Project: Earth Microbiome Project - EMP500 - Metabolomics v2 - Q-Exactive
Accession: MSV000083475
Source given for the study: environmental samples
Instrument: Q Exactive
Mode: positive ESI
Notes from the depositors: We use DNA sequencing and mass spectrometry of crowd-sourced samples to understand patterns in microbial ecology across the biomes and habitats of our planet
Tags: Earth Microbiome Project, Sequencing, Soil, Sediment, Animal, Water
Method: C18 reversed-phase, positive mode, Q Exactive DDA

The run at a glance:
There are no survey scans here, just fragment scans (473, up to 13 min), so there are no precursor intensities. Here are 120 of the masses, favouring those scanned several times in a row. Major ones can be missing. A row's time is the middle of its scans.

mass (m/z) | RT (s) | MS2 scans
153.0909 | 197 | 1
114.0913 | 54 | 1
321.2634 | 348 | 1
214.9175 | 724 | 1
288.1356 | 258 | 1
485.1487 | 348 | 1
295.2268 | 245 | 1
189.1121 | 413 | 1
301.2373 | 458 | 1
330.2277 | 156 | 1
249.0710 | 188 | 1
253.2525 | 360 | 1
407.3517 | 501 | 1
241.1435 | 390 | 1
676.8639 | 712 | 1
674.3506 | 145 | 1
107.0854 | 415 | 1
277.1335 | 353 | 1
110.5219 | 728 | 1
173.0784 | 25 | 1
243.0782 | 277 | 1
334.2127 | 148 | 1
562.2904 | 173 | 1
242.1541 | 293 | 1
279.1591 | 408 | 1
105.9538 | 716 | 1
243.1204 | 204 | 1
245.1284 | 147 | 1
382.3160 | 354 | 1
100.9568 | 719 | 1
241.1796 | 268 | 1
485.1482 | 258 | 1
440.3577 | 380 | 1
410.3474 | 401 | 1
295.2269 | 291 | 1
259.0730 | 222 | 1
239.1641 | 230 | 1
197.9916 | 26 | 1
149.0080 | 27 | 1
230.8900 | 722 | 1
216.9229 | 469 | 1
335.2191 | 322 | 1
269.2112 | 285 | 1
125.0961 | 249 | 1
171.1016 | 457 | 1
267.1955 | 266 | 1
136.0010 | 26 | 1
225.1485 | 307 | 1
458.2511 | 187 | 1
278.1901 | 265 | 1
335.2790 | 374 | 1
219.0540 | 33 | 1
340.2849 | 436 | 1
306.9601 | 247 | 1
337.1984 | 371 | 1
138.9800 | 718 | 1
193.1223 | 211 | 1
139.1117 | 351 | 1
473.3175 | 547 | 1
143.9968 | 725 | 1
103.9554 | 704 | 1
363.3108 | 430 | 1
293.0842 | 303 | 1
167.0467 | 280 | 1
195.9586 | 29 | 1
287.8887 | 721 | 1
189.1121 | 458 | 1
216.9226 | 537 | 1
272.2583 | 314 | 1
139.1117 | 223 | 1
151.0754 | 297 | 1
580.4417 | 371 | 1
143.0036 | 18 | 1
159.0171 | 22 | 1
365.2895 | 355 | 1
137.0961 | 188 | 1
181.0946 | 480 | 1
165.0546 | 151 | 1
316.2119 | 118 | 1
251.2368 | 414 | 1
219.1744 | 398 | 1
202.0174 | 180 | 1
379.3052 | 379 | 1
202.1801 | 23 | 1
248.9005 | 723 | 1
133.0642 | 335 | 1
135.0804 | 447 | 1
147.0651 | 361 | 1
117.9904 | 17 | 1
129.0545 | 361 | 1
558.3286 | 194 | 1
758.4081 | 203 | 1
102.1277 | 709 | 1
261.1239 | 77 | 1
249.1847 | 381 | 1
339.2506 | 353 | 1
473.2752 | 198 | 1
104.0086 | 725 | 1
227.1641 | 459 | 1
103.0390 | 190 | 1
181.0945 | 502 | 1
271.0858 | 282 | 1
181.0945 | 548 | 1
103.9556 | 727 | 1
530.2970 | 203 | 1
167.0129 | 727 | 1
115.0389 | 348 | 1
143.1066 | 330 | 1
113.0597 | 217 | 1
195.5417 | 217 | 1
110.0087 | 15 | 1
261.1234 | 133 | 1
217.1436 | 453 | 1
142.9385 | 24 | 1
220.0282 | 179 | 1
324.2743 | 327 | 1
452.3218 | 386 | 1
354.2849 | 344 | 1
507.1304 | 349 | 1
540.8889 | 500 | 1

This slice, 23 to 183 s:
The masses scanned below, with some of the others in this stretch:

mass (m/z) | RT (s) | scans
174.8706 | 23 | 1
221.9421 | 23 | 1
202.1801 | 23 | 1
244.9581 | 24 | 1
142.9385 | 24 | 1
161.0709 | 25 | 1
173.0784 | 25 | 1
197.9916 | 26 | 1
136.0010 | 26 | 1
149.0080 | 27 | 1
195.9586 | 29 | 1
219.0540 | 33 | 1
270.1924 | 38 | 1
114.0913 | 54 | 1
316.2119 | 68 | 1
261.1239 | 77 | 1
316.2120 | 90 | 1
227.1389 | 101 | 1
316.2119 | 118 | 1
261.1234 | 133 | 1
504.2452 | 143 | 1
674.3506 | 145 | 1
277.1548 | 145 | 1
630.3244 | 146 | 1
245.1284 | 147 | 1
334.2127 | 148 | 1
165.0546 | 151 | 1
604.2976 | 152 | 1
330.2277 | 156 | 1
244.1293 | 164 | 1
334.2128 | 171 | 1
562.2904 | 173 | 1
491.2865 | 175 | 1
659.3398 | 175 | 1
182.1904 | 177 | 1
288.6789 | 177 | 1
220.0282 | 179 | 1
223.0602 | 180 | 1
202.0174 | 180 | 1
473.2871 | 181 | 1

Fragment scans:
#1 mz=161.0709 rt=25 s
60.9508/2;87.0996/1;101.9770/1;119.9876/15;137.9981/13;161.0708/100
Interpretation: Tentative composition C9H9N2O+.

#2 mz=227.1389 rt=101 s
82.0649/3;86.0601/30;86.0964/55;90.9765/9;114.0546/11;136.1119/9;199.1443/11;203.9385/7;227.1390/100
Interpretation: Formula C11H18N2O3, ion [M+H]+. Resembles cyclo(L-Leu-L-4-Hyp) (CC(C)CC1NC(=O)C2CC(O)CN2C1=O) but not peak for peak; possibly an isomer.
Assigned peaks:
  86.0601 = C4H8NO+
  86.0964 = C5H12N+
  114.0546 = C5H8NO2+
  136.1119 = C9H14N+ loss of C2H5NO3
  199.1443 = C10H19N2O2+ loss of CO
  227.1390 = C11H19N2O3+ precursor

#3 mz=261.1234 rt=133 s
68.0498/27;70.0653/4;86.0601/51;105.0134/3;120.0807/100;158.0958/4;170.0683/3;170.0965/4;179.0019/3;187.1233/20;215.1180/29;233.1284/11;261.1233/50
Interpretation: [M+H]+ of C14H16N2O3; probably cyclo(-L-Phe-D-6-Hyp), O=C1C(Cc2ccccc2)N=C(O)C2(O)CCCN12 or a near isomer. (p = 0.73).
Assigned peaks:
  68.0498 = C4H6N+
  70.0653 = C4H8N+
  86.0601 = C4H8NO+
  120.0807 = C8H10N+
  170.0965 = C12H12N+ loss of C2H5NO3
  187.1233 = C12H15N2+ loss of C2H2O3
  215.1180 = C13H15N2O+ loss of CH2O2
  233.1284 = C13H17N2O2+ loss of CO
  261.1233 = C14H17N2O3+ precursor

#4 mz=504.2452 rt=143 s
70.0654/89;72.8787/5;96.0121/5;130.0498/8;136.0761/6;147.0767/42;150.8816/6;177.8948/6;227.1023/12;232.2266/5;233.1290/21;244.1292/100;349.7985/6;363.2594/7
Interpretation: Ion C24H34N5O7+, likely [M+H]+ of C24H33N5O7; structure open. (p = 0.98).
Possible structures for C24H33N5O7 [M+H]+ (probability):
  NC(=O)CCC(NC(=O)C1CCCN1C(=O)C(Cc1ccc(O)cc1)NC(=O)C1CCCN1)C(=O)O (in silico): 23%
  something else: 77%
Assigned peaks:
  70.0654 = C4H8N+
  130.0498 = C5H8NO3+
  136.0761 = C8H10NO+
  147.0767 = C5H11N2O3+
  227.1023 = C10H15N2O4+
  233.1290 = C13H17N2O2+
  244.1292 = C10H18N3O4+

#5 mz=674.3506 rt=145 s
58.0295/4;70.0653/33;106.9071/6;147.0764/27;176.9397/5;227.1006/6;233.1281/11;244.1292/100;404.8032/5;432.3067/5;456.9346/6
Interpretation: Tentatively CC(N)C(=O)NC(C(=O)N1CCCC1C(=O)NC(Cc1ccc(O)cc1)C(=O)N1CCCC1C(=O)NC(CCC(N)=O)C(=O)O)C(C)C or a related isomer (C32H47N7O9, [M+H]+). (p = 0.54).
Assigned peaks:
  58.0295 = C2H4NO+
  70.0653 = C4H8N+
  147.0764 = C5H11N2O3+
  233.1281 = C13H17N2O2+
  244.1292 = C10H18N3O4+

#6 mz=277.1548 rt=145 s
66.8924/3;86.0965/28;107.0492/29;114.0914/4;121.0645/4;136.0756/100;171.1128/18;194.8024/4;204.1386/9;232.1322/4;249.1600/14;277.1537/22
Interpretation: [M+H]+, C15H20N2O3, CC(C)CC1NC(=O)C(Cc2ccc(O)cc2)NC1=O, Cyclo(Tyr-Leu) [level 2] Regioisomers cannot be ruled out by MS2.
Assigned peaks:
  86.0965 = C5H12N+
  107.0492 = C7H7O+
  136.0756 = C8H10NO+
  171.1128 = C8H15N2O2+
  232.1322 = C14H18NO2+ loss of CH3NO
  249.1600 = C14H21N2O2+ loss of CO
  277.1537 = C15H21N2O3+ precursor

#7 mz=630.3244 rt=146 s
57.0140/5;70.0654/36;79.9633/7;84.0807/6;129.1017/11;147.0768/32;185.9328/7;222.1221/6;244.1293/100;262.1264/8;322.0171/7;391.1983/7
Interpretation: Ion C30H44N7O8+, likely [M+H]+ of C30H43N7O8; structure open. (p = 0.95).
Possible structures for C30H43N7O8 [M+H]+ (probability):
  NCCCCC(NC(=O)C1CCC(=O)N1)C(=O)NC(Cc1ccccc1)C(=O)N1CCCC1C(=O)NC(CCC(N)=O)C(=O)O (in silico): 23%
  something else: 77%
Assigned peaks:
  70.0654 = C4H8N+
  84.0807 = C5H10N+
  129.1017 = C6H13N2O+
  147.0768 = C5H11N2O3+
  244.1293 = C10H18N3O4+
  262.1264 = C7H16N7O4+
  391.1983 = C19H27N4O5+

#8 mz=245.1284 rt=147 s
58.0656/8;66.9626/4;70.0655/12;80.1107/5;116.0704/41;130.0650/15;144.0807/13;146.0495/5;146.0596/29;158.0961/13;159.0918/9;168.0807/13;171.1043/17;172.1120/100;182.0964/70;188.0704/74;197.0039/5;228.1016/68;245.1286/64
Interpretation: Ion formula C14H17N2O2+; adduct and structure open. (p = 1.00).
Assigned peaks:
  58.0656 = C3H8N+
  70.0655 = C4H8N+
  116.0704 = C5H10NO2+
  130.0650 = C9H8N+
  144.0807 = C10H10N+
  146.0596 = C9H8NO+ loss of C5H9NO
  158.0961 = C11H12N+ loss of C3H5NO2
  159.0918 = C10H11N2+ loss of C4H6O2
  168.0807 = C12H10N+ loss of C2H7NO2
  171.1043 = C12H13N+•
  172.1120 = C12H14N+ loss of C2H3NO2
  182.0964 = C13H12N+ loss of CH5NO2
  188.0704 = C11H10NO2+ loss of C3H7N
  228.1016 = C14H14NO2+ loss of NH3
  245.1286 = C14H17N2O2+ precursor

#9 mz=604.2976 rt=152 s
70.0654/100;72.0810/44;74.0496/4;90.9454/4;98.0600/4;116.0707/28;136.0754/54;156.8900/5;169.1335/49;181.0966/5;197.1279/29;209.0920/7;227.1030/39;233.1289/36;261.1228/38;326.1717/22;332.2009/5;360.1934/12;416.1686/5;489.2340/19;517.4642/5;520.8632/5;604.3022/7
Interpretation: [M+H]+ of C29H41N5O9; probably beta-casochemotide-1, CC(C)C(NC(=O)C1CCCN1C(=O)C(N)Cc1ccc(O)cc1)C(=O)NC(CCC(=O)O)C(=O)N1CCCC1C(=O)O or a near isomer. (p = 0.76).
Assigned peaks:
  70.0654 = C4H8N+
  72.0810 = C4H10N+
  98.0600 = C5H8NO+
  116.0707 = C5H10NO2+
  136.0754 = C8H10NO+
  169.1335 = C9H17N2O+
  181.0966 = C9H13N2O2+
  197.1279 = C10H17N2O2+
  209.0920 = C10H13N2O3+
  227.1030 = C10H15N2O4+
  233.1289 = C13H17N2O2+
  261.1228 = C14H17N2O3+
  326.1717 = C15H24N3O5+
  332.2009 = C23H26NO+
  489.2340 = C24H33N4O7+
  604.3022 = C29H42N5O9+ precursor

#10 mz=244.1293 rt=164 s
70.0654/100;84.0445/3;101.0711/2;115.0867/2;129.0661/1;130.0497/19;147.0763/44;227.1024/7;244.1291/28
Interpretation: Ion formula C10H18N3O4+; adduct and structure open. (p = 1.00).
Assigned peaks:
  70.0654 = C4H8N+
  130.0497 = C5H8NO3+
  147.0763 = C5H11N2O3+ loss of C5H7NO
  227.1024 = C10H15N2O4+ loss of NH3
  244.1291 = C10H18N3O4+ precursor

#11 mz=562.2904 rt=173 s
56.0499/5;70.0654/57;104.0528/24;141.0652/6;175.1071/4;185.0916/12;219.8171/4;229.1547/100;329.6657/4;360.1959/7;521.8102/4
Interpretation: Ion C24H44N5O8S+, likely [M+H]+ of C24H43N5O8S; structure open. (p = 0.95).
Possible structures for C24H43N5O8S [M+H]+ (probability):
  CSCCC(NC(=O)C(NC(=O)C(N)C(C)O)C(C)O)C(=O)N1CCCC1C(=O)NC(CC(C)C)C(=O)O (in silico): 7%
  CCC(C)C(NC(=O)C1CCCN1C(=O)C(CCSC)NC(=O)C(NC(=O)C(N)C(C)O)C(C)O)C(=O)O (in silico): 5%
  something else: 88%
Assigned peaks:
  56.0499 = C3H6N+
  70.0654 = C4H8N+
  104.0528 = C4H10NS+
  141.0652 = C6H9N2O2+
  175.1071 = C7H15N2O3+
  185.0916 = C8H13N2O3+
  229.1547 = C11H21N2O3+
  360.1959 = C16H30N3O4S+

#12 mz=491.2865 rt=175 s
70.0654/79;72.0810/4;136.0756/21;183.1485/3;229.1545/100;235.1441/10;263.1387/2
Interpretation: Tentative composition C25H39N4O6+. (p = 0.89).
Assigned peaks:
  70.0654 = C4H8N+
  72.0810 = C4H10N+
  136.0756 = C8H10NO+
  229.1545 = C11H21N2O3+
  235.1441 = C13H19N2O2+

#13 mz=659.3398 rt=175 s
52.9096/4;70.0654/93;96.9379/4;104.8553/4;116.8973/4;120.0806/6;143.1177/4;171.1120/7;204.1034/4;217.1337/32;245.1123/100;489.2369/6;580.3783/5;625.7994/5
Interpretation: [M+H]+ of C32H46N6O9; probably CC(NC(=O)C(N)C(C)C)C(=O)N1CCCC1C(=O)NC(Cc1ccccc1)C(=O)N1CCCC1C(=O)NC(CCC(=O)O)C(=O)O or a near isomer. (p = 0.73).
Assigned peaks:
  70.0654 = C4H8N+
  120.0806 = C8H10N+
  143.1177 = C7H15N2O+
  171.1120 = C8H15N2O2+
  217.1337 = C13H17N2O+
  245.1123 = C10H17N2O5+
  489.2369 = C29H33N2O5+

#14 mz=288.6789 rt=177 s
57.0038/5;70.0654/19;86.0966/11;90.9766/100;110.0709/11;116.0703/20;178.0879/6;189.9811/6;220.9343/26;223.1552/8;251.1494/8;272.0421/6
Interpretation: Fragments with one fitting formula: 86.0966 C5H12N+, 70.0654 C4H8N+. No formula scored well. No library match.

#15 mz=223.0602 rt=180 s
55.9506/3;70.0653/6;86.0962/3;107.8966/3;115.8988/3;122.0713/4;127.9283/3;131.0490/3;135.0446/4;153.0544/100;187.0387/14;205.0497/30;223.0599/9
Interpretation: Ion formula C11H11O5+; adduct and structure open. (p = 0.96).
Assigned peaks:
  153.0544 = C8H9O3+ loss of C3H2O2
  187.0387 = C11H7O3+ loss of 2 H2O
  205.0497 = C11H9O4+ loss of H2O
  223.0599 = C11H11O5+ precursor

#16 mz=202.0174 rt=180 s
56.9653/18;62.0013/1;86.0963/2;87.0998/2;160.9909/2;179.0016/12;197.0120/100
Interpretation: Probably not a sample metabolite as such: calcium adduct ion, CaC9H8NO2+. (p = 0.55)

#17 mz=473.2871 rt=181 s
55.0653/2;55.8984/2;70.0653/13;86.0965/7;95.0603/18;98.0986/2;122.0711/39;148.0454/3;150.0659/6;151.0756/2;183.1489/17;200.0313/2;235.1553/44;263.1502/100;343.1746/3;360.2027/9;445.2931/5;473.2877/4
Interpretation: Fragments with one fitting formula: 122.0711 C6H8N3+, 95.0603 C5H7N2+, 86.0965 C5H12N+, 70.0653 C4H8N+. Candidate ion formulas, none certain: C24H37N6O4+, score 0.25. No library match.

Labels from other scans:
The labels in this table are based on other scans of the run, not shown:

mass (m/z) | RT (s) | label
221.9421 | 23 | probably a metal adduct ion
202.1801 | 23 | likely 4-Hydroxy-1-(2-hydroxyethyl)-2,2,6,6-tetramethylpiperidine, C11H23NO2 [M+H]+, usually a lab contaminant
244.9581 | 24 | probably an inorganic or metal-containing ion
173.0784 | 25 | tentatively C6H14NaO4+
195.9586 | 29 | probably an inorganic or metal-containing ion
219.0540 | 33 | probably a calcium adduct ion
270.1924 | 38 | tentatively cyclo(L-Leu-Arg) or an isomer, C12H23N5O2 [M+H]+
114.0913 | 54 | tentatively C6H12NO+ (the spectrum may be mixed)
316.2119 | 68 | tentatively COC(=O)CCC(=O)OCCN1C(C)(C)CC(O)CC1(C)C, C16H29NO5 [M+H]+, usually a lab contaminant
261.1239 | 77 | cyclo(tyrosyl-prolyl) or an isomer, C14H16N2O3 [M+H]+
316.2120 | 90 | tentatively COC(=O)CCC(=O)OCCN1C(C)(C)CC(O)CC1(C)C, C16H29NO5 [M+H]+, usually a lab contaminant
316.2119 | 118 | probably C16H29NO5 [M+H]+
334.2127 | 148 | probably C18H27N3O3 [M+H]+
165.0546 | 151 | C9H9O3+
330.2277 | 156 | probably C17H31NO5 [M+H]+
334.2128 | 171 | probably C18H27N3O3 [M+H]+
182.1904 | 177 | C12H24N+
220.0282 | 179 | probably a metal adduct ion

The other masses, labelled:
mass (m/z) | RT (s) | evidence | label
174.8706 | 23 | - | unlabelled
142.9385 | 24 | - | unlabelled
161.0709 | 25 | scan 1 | tentatively C9H9N2O+
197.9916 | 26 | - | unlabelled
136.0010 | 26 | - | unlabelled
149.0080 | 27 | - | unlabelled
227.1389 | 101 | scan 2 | tentatively cyclo(L-Leu-L-4-Hyp) or an isomer, C11H18N2O3 [M+H]+
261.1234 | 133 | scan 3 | likely cyclo(-L-Phe-D-6-Hyp) or an isomer, C14H16N2O3 [M+H]+
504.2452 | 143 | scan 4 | probably C24H33N5O7 [M+H]+
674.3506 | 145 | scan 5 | tentatively CC(N)C(=O)NC(C(=O)N1CCCC1C(=O)NC(Cc1ccc(O)cc1)C(=O)N1CCCC1C(=O)NC(CCC(N)=O)C(=O)O)C(C)C or an isomer, C32H47N7O9 [M+H]+
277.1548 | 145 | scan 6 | putatively Cyclo(Tyr-Leu) or an isomer, C15H20N2O3 [M+H]+
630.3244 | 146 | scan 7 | probably C30H43N7O8 [M+H]+
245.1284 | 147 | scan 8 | C14H17N2O2+
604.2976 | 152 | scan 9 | likely beta-casochemotide-1 or an isomer, C29H41N5O9 [M+H]+
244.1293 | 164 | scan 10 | C10H18N3O4+
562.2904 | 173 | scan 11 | probably C24H43N5O8S [M+H]+
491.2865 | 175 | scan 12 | tentatively C25H39N4O6+
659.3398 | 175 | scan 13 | likely CC(NC(=O)C(N)C(C)C)C(=O)N1CCCC1C(=O)NC(Cc1ccccc1)C(=O)N1CCCC1C(=O)NC(CCC(=O)O)C(=O)O or an isomer, C32H46N6O9 [M+H]+
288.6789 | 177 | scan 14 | unlabelled
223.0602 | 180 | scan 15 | C11H11O5+
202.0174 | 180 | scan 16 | probably a calcium adduct ion
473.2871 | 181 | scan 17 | unlabelled